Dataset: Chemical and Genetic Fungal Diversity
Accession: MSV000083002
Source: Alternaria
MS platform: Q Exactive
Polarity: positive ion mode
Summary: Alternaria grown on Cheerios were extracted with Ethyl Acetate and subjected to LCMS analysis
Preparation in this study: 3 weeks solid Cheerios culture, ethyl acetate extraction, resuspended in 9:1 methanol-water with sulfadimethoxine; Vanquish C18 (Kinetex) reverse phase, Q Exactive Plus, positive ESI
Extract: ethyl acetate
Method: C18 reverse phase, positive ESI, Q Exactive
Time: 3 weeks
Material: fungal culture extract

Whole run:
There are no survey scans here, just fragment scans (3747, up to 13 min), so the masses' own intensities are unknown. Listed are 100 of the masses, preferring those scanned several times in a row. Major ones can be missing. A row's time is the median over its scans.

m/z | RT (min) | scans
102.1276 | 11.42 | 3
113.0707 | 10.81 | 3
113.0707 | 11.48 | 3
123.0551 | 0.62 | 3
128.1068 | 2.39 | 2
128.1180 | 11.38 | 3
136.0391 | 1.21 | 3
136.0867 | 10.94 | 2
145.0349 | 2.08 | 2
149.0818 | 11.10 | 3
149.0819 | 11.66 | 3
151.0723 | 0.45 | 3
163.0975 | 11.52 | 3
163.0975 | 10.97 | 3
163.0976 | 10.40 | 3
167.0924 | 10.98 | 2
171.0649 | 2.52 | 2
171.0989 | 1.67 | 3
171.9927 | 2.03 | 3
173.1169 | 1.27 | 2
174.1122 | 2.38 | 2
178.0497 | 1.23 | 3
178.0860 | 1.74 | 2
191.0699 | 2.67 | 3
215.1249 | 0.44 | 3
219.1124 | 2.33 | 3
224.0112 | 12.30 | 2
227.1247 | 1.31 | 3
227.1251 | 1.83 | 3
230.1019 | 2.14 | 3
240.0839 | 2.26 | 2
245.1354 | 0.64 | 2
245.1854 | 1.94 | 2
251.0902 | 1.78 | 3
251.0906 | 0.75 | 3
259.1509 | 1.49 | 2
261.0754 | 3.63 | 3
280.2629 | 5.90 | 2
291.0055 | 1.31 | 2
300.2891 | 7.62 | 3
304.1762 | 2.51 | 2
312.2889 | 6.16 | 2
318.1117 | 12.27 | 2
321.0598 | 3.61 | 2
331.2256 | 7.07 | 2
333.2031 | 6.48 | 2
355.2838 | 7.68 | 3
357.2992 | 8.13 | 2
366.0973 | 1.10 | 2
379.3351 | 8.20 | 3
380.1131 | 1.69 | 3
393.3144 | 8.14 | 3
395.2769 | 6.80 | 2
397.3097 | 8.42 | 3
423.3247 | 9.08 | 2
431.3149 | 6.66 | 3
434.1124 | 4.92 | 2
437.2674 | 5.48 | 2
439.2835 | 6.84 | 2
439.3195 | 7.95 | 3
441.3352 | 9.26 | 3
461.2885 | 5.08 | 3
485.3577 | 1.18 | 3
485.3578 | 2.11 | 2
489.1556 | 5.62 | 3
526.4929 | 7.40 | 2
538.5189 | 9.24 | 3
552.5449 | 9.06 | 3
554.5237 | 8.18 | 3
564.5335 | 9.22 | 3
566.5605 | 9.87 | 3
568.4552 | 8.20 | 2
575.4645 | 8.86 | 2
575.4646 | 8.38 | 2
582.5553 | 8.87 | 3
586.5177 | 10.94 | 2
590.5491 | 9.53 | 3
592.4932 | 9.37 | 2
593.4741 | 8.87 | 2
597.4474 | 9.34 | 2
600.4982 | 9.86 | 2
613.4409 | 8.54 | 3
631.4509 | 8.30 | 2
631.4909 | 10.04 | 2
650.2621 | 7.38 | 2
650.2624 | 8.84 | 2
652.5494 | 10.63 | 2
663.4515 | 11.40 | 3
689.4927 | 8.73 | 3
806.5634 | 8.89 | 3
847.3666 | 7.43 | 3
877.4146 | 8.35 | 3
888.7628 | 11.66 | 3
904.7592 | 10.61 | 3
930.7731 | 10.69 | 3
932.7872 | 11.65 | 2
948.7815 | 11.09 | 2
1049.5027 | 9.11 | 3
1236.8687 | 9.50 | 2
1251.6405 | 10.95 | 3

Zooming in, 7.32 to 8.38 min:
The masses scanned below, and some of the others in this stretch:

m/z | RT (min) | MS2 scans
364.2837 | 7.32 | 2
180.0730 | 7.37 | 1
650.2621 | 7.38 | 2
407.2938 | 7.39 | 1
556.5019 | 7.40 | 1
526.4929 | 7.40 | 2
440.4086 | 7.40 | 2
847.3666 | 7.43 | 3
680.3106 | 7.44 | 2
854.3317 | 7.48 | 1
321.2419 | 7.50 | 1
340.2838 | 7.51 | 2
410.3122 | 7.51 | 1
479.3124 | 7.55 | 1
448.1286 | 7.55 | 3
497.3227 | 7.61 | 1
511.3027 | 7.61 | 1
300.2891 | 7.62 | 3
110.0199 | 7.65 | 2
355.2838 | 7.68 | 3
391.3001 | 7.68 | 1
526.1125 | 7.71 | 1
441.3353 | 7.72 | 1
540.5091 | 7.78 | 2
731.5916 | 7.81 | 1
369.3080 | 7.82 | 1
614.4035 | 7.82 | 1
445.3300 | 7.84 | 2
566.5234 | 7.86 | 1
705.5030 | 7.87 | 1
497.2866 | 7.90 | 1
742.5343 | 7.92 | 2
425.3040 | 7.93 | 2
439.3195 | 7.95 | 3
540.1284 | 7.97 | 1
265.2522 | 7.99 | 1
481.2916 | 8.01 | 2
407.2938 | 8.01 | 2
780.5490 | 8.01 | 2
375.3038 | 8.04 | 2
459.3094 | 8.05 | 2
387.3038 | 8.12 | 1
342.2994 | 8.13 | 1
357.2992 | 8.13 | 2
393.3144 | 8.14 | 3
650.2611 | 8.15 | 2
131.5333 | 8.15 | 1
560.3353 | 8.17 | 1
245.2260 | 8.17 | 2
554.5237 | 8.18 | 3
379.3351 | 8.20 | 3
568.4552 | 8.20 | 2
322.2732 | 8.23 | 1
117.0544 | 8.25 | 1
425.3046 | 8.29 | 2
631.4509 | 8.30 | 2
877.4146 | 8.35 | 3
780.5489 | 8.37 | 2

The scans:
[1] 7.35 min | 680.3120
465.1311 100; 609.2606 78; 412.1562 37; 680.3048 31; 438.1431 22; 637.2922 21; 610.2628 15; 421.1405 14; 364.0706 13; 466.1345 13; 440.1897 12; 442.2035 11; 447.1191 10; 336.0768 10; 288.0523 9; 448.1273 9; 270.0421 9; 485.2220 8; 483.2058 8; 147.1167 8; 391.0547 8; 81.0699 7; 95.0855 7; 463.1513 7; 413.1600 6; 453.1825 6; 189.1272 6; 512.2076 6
Fragments with one fitting formula: 147.1167 C11H15+, 95.0855 C7H11+, 81.0699 C6H9+.

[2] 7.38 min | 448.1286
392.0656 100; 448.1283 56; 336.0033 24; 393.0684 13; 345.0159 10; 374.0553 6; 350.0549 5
Reads as metal adduct ion. Confidence 0.50.

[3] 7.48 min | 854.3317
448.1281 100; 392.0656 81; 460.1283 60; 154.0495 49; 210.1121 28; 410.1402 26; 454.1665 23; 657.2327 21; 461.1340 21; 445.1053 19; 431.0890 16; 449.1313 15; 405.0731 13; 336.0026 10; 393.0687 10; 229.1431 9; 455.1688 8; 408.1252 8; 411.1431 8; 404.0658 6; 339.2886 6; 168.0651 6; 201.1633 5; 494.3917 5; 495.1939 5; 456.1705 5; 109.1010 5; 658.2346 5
Fragments with one fitting formula: 168.0651 C8H10NO3+, 154.0495 C7H8NO3+, 109.1010 C8H13+.

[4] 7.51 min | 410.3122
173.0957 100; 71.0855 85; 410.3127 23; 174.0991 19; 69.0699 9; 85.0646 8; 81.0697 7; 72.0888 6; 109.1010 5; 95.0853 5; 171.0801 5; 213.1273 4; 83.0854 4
The ion is C28H41O2+. The selected precursor is its M+1 isotope peak. Confidence 0.96.

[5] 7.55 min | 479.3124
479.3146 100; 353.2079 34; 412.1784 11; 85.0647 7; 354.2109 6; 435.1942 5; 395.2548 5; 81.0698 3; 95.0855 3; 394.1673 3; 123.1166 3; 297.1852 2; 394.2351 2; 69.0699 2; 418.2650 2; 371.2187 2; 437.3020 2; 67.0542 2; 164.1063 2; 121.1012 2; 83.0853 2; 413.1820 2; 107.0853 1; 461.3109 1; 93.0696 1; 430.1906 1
Likely formula C29H44O4 ([M+Na]+, ion C29H44NaO4+). Confidence 0.75.
Peaks:
m/z 67.0542 C5H7+
m/z 69.0699 C5H9+
m/z 81.0698 C6H9+
m/z 83.0853 C6H11+
m/z 85.0647 C5H9O+
m/z 93.0696 C7H9+
m/z 95.0855 C7H11+
m/z 107.0853 C8H11+
m/z 123.1166 C9H15+
m/z 297.1852 C20H25O2+
m/z 353.2079 C21H30NaO3+
m/z 371.2187 C21H32NaO4+
m/z 395.2548 C24H36NaO3+ (loss of C5H8O)
m/z 437.3020 C27H42NaO3+ (loss of C2H2O)
m/z 479.3146 precursor

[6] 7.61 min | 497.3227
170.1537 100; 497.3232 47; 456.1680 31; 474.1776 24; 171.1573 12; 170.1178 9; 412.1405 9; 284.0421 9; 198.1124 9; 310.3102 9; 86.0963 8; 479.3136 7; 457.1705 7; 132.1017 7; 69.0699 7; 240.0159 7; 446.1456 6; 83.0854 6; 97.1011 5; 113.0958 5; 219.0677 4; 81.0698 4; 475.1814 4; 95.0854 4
Ion formula probably C29H46NaO5+. Another ion of the same compound would help confirm this.

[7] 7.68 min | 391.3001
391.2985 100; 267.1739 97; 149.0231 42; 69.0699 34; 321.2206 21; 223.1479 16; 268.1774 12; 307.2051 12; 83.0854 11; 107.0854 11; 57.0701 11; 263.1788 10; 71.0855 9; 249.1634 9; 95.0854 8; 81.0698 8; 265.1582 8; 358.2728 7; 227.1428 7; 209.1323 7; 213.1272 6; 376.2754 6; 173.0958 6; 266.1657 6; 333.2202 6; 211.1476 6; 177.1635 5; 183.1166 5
Ion formula probably C28H39O+. Another ion of the same compound would help confirm this. Confidence 0.73.
Peaks:
m/z 57.0701 C4H9+
m/z 69.0699 C5H9+
m/z 71.0855 C5H11+
m/z 81.0698 C6H9+
m/z 83.0854 C6H11+
m/z 95.0854 C7H11+
m/z 107.0854 C8H11+
m/z 173.0958 C12H13O+
m/z 177.1635 C13H21+
m/z 183.1166 C14H15+
m/z 209.1323 C16H17+
m/z 211.1476 C16H19+
m/z 213.1272 C15H17O+
m/z 223.1479 C17H19+
m/z 227.1428 C16H19O+
m/z 249.1634 C19H21+
m/z 263.1788 C20H23+
m/z 265.1582 C19H21O+
m/z 267.1739 C19H23O+
m/z 307.2051 C22H27O+ (loss of C6H12)
m/z 321.2206 C23H29O+ (loss of C5H10)
m/z 333.2202 C24H29O+ (loss of C4H10)
m/z 391.2985 precursor

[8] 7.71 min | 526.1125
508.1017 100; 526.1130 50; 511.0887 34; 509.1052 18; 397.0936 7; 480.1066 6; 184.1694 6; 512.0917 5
Likely formula C29H19NO9 ([M+H]+, ion C29H20NO9+). Confidence 0.86.
Peaks:
m/z 480.1066 C28H18NO7+ (loss of CH2O2)
m/z 508.1017 C29H18NO8+ (loss of H2O)
m/z 511.0887 C28H17NO9+•
m/z 526.1130 precursor

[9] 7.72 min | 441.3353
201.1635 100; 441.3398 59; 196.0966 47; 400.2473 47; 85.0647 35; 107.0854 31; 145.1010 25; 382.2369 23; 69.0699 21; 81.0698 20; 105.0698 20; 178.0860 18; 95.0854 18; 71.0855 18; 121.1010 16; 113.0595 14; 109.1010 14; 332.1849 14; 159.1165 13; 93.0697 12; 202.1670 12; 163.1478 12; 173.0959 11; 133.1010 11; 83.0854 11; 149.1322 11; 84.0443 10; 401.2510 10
Fragments with one fitting formula: 163.1478 C12H19+, 159.1165 C12H15+, 149.1322 C11H17+, 145.1010 C11H13+, 133.1010 C10H13+, 113.0595 C6H9O2+, 109.1010 C8H13+, 107.0854 C8H11+, 105.0698 C8H9+, 95.0854 C7H11+, 93.0697 C7H9+, 85.0647 C5H9O+, 84.0443 C4H6NO+, 83.0854 C6H11+, 81.0698 C6H9+, 71.0855 C5H11+, 69.0699 C5H9+.

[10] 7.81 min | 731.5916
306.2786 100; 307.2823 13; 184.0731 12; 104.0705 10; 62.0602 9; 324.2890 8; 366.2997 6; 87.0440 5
Ion formula probably C44H79N2O6+. Confidence 0.86.
Peaks:
m/z 62.0602 C2H8NO+
m/z 87.0440 C4H7O2+
m/z 104.0705 C4H10NO2+
m/z 306.2786 C20H36NO+
m/z 324.2890 C20H38NO2+
m/z 366.2997 C22H40NO3+
Candidates for C22H39NO3 [2M+H]+, with the chance of each:
CCCCCC=CCC=CCCCCCCCC(=O)NCCOC(C)=O (in silico): 19%
something else: 81%

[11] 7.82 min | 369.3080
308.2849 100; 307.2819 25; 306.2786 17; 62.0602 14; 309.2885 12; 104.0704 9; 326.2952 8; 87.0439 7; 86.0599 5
Fragments with one fitting formula: 104.0704 C4H10NO2+, 87.0439 C4H7O2+, 62.0602 C2H8NO+.

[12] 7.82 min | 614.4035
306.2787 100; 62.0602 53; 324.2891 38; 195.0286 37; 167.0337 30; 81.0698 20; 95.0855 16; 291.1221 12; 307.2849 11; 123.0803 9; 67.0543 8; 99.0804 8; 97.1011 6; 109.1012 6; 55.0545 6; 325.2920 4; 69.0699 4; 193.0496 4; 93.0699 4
Tentative formulas, best first: C36H56NO7+ 0.85. Under C36H56NO7+: fragments: 324.2891 C20H38NO2+, 306.2787 C20H36NO+, 291.1221 C16H19O5+, 195.0286 C9H7O5+, 193.0496 C10H9O4+, 167.0337 C8H7O4+, 123.0803 C8H11O+, 109.1012 C8H13+, 99.0804 C6H11O+, 97.1011 C7H13+, 95.0855 C7H11+, 93.0699 C7H9+, 81.0698 C6H9+, 69.0699 C5H9+, 67.0543 C5H7+, 62.0602 C2H8NO+, 55.0545 C4H7+.

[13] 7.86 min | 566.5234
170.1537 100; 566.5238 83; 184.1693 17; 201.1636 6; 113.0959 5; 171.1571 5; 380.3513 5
Likely formula C34H67N3O3 ([M+H]+, ion C34H68N3O3+). Confidence 0.86. Class: Fatty Acyls.
Peaks:
m/z 113.0959 C7H13O+
m/z 170.1537 C10H20NO+
m/z 184.1693 C11H22NO+
m/z 201.1636 C15H21+
m/z 380.3513 C24H46NO2+
m/z 566.5238 precursor

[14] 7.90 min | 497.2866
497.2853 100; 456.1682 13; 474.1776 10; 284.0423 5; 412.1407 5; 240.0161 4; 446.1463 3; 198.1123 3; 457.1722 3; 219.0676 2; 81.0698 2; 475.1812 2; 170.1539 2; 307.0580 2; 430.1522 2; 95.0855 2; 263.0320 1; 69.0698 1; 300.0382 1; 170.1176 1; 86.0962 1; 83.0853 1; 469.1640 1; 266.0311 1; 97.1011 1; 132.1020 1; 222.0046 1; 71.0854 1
Ion formula probably C28H42NaO6+. Another ion of the same compound would help confirm this.

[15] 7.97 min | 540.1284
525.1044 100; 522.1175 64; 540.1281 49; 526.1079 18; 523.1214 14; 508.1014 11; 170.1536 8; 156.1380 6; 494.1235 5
[M+H]+ of C30H21NO9; a weak lead is Fredericamycin A, CC=CC=Cc1cc2cc3c(c(O)c2c(=O)[nH]1)C1(CC3)C(O)=c2c(=O)c3c(=O)cc(OC)c(=O)c=3c(=O)c2=C1O or something close to it. Confidence 0.52.
Peaks:
m/z 494.1235 C29H20NO7+ (loss of CH2O2)
m/z 508.1014 C29H18NO8+ (loss of CH4O)
m/z 522.1175 C30H20NO8+ (loss of H2O)
m/z 525.1044 C29H19NO9+•
m/z 540.1281 precursor
Candidates for C30H21NO9 [M+H]+, with the chance of each:
Fredericamycin A, CC=CC=Cc1cc2cc3c(c(O)c2c(=O)[nH]1)C1(CC3)C(O)=c2c(=O)c3c(=O)cc(OC)c(=O)c=3c(=O)c2=C1O: 30%
CC=CC=Cc1cc2cc3c(c(O)c2c(=O)[nH]1)CC1(C3)C(O)=c2c(=O)c3c(=O)cc(OC)c(=O)c=3c(=O)c2=C1O: 6%
something else: 64%

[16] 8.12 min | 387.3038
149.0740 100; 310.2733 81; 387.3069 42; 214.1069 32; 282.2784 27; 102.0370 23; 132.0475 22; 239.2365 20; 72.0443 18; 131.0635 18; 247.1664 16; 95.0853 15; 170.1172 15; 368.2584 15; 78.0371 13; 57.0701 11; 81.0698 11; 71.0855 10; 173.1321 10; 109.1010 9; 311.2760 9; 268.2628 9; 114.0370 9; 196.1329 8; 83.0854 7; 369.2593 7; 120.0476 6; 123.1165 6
Likely formula C21H42N2O2S ([M+H]+, ion C21H43N2O2S+). Confidence 0.80.
Peaks:
m/z 57.0701 C4H9+
m/z 71.0855 C5H11+
m/z 72.0443 C3H6NO+
m/z 78.0371 C2H8NS+
m/z 81.0698 C6H9+
m/z 83.0854 C6H11+
m/z 95.0853 C7H11+
m/z 102.0370 C4H8NS+
m/z 109.1010 C8H13+
m/z 114.0370 C5H8NS+
m/z 120.0476 C4H10NOS+
m/z 123.1165 C9H15+
m/z 131.0635 C5H11N2S+
m/z 132.0475 C5H10NOS+
m/z 149.0740 C5H13N2OS+
m/z 170.1172 C9H16NO2+
m/z 173.1321 C13H17+
m/z 196.1329 C11H18NO2+
m/z 239.2365 C16H31O+
m/z 268.2628 C17H34NO+
m/z 282.2784 C18H36NO+
m/z 310.2733 C19H36NO2+ (loss of C2H7NS)
m/z 387.3069 precursor
Candidates for C21H42N2O2S [M+H]+, with the chance of each:
CCCCCCCCCCCCCCCC(=O)NCCC(=O)NCCS (in silico): 14%
something else: 86%

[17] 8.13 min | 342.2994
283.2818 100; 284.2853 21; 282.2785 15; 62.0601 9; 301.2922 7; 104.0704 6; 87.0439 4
Ion formula probably C20H40NO3+. Some main peaks are unassigned, so the spectrum may be mixed.

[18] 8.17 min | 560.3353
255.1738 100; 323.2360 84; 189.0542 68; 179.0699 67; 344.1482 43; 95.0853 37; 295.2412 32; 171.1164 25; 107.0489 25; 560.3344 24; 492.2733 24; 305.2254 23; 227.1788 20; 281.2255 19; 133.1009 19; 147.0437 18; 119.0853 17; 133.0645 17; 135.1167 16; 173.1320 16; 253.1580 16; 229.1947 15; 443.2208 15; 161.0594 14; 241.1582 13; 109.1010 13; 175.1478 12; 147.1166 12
Ion formula probably C35H46NO5+. A better scan would help confirm this. Confidence 0.75.
Peaks:
m/z 95.0853 C7H11+
m/z 107.0489 C7H7O+
m/z 109.1010 C8H13+
m/z 119.0853 C9H11+
m/z 133.0645 C9H9O+
m/z 133.1009 C10H13+
m/z 135.1167 C10H15+
m/z 147.0437 C9H7O2+
m/z 147.1166 C11H15+
m/z 161.0594 C10H9O2+
m/z 171.1164 C13H15+
m/z 173.1320 C13H17+
m/z 175.1478 C13H19+
m/z 179.0699 C10H11O3+
m/z 189.0542 C11H9O3+
m/z 227.1788 C17H23+
m/z 229.1947 C17H25+
m/z 241.1582 C17H21O+
m/z 253.1580 C18H21O+
m/z 255.1738 C18H23O+
m/z 281.2255 C21H29+
m/z 295.2412 C22H31+
m/z 305.2254 C23H29+
m/z 323.2360 C23H31O+
m/z 344.1482 C19H22NO5+
m/z 443.2208 C29H31O4+
m/z 492.2733 C30H38NO5+ (loss of C5H8)
m/z 560.3344 precursor

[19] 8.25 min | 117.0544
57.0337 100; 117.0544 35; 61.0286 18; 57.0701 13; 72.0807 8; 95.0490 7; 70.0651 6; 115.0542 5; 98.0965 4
Likely formula C5H8O3 ([M+H]+, ion C5H9O3+). A better scan would help confirm this. Confidence 0.79.
Peaks:
m/z 57.0337 C3H5O+ (loss of C2H4O2)
m/z 61.0286 C2H5O2+ (loss of C3H4O)
m/z 117.0544 precursor

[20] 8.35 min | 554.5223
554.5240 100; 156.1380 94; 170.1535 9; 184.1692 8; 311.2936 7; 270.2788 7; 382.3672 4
Fragments with one fitting formula: 170.1535 C10H20NO+, 156.1380 C9H18NO+.

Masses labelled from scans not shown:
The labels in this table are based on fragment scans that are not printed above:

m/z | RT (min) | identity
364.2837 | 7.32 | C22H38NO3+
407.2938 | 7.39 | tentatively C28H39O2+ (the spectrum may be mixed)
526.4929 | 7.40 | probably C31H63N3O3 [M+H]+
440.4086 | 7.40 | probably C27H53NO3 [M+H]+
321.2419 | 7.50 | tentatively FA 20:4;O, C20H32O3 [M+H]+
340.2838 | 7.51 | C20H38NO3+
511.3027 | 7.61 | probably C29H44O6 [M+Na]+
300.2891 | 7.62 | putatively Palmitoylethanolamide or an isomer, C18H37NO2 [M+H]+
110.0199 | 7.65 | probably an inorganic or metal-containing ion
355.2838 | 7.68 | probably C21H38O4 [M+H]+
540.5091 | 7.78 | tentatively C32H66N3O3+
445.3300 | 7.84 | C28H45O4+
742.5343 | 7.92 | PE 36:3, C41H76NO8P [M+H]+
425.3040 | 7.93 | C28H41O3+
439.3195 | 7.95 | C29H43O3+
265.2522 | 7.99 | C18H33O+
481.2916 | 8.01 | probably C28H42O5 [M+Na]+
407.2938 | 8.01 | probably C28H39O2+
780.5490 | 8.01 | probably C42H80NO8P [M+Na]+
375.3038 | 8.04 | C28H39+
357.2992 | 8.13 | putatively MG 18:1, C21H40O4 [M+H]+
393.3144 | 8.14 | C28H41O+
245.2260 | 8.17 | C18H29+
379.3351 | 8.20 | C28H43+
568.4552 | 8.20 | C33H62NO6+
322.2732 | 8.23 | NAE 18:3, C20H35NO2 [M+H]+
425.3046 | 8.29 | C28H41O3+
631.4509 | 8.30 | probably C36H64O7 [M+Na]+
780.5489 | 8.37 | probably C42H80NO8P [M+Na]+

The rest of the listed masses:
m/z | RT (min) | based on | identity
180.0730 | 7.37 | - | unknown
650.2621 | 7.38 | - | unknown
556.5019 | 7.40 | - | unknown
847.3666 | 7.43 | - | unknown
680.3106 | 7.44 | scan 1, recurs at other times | unknown (perhaps background, or a peak's tail)
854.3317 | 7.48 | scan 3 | unknown
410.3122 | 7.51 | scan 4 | perhaps an isotope peak of C28H41O2+
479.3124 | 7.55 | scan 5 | probably C29H44O4 [M+Na]+
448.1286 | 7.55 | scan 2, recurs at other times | probably a metal adduct ion (perhaps background, or a peak's tail)
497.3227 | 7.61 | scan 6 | tentatively C29H46NaO5+
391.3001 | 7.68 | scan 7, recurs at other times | tentatively C28H39O+ (perhaps background, or a peak's tail)
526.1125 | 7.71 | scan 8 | probably C29H19NO9 [M+H]+
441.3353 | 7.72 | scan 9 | unknown
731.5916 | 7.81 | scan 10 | tentatively C44H79N2O6+
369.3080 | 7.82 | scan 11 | unknown
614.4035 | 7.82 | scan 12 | unknown
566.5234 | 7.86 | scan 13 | probably C34H67N3O3 [M+H]+
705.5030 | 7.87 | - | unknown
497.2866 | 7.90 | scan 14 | tentatively C28H42NaO6+
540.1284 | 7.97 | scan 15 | tentatively Fredericamycin A or an isomer, C30H21NO9 [M+H]+
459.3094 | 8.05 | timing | probably [M+H]+ of the molecule that gives 481.2916 (C28H42O5)
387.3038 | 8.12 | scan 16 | probably C21H42N2O2S [M+H]+
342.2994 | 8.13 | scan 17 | tentatively C20H40NO3+ (the spectrum may be mixed)
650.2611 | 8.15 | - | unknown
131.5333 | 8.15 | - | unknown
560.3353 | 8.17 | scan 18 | tentatively C35H46NO5+
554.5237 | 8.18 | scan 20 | unknown
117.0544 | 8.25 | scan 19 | probably C5H8O3 [M+H]+
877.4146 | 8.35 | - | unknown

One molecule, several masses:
- At 8.01 min, 2 masses probably come from one molecule, C28H42O5: 481.2916 [M+Na]+ and 459.3094 [M+H]+.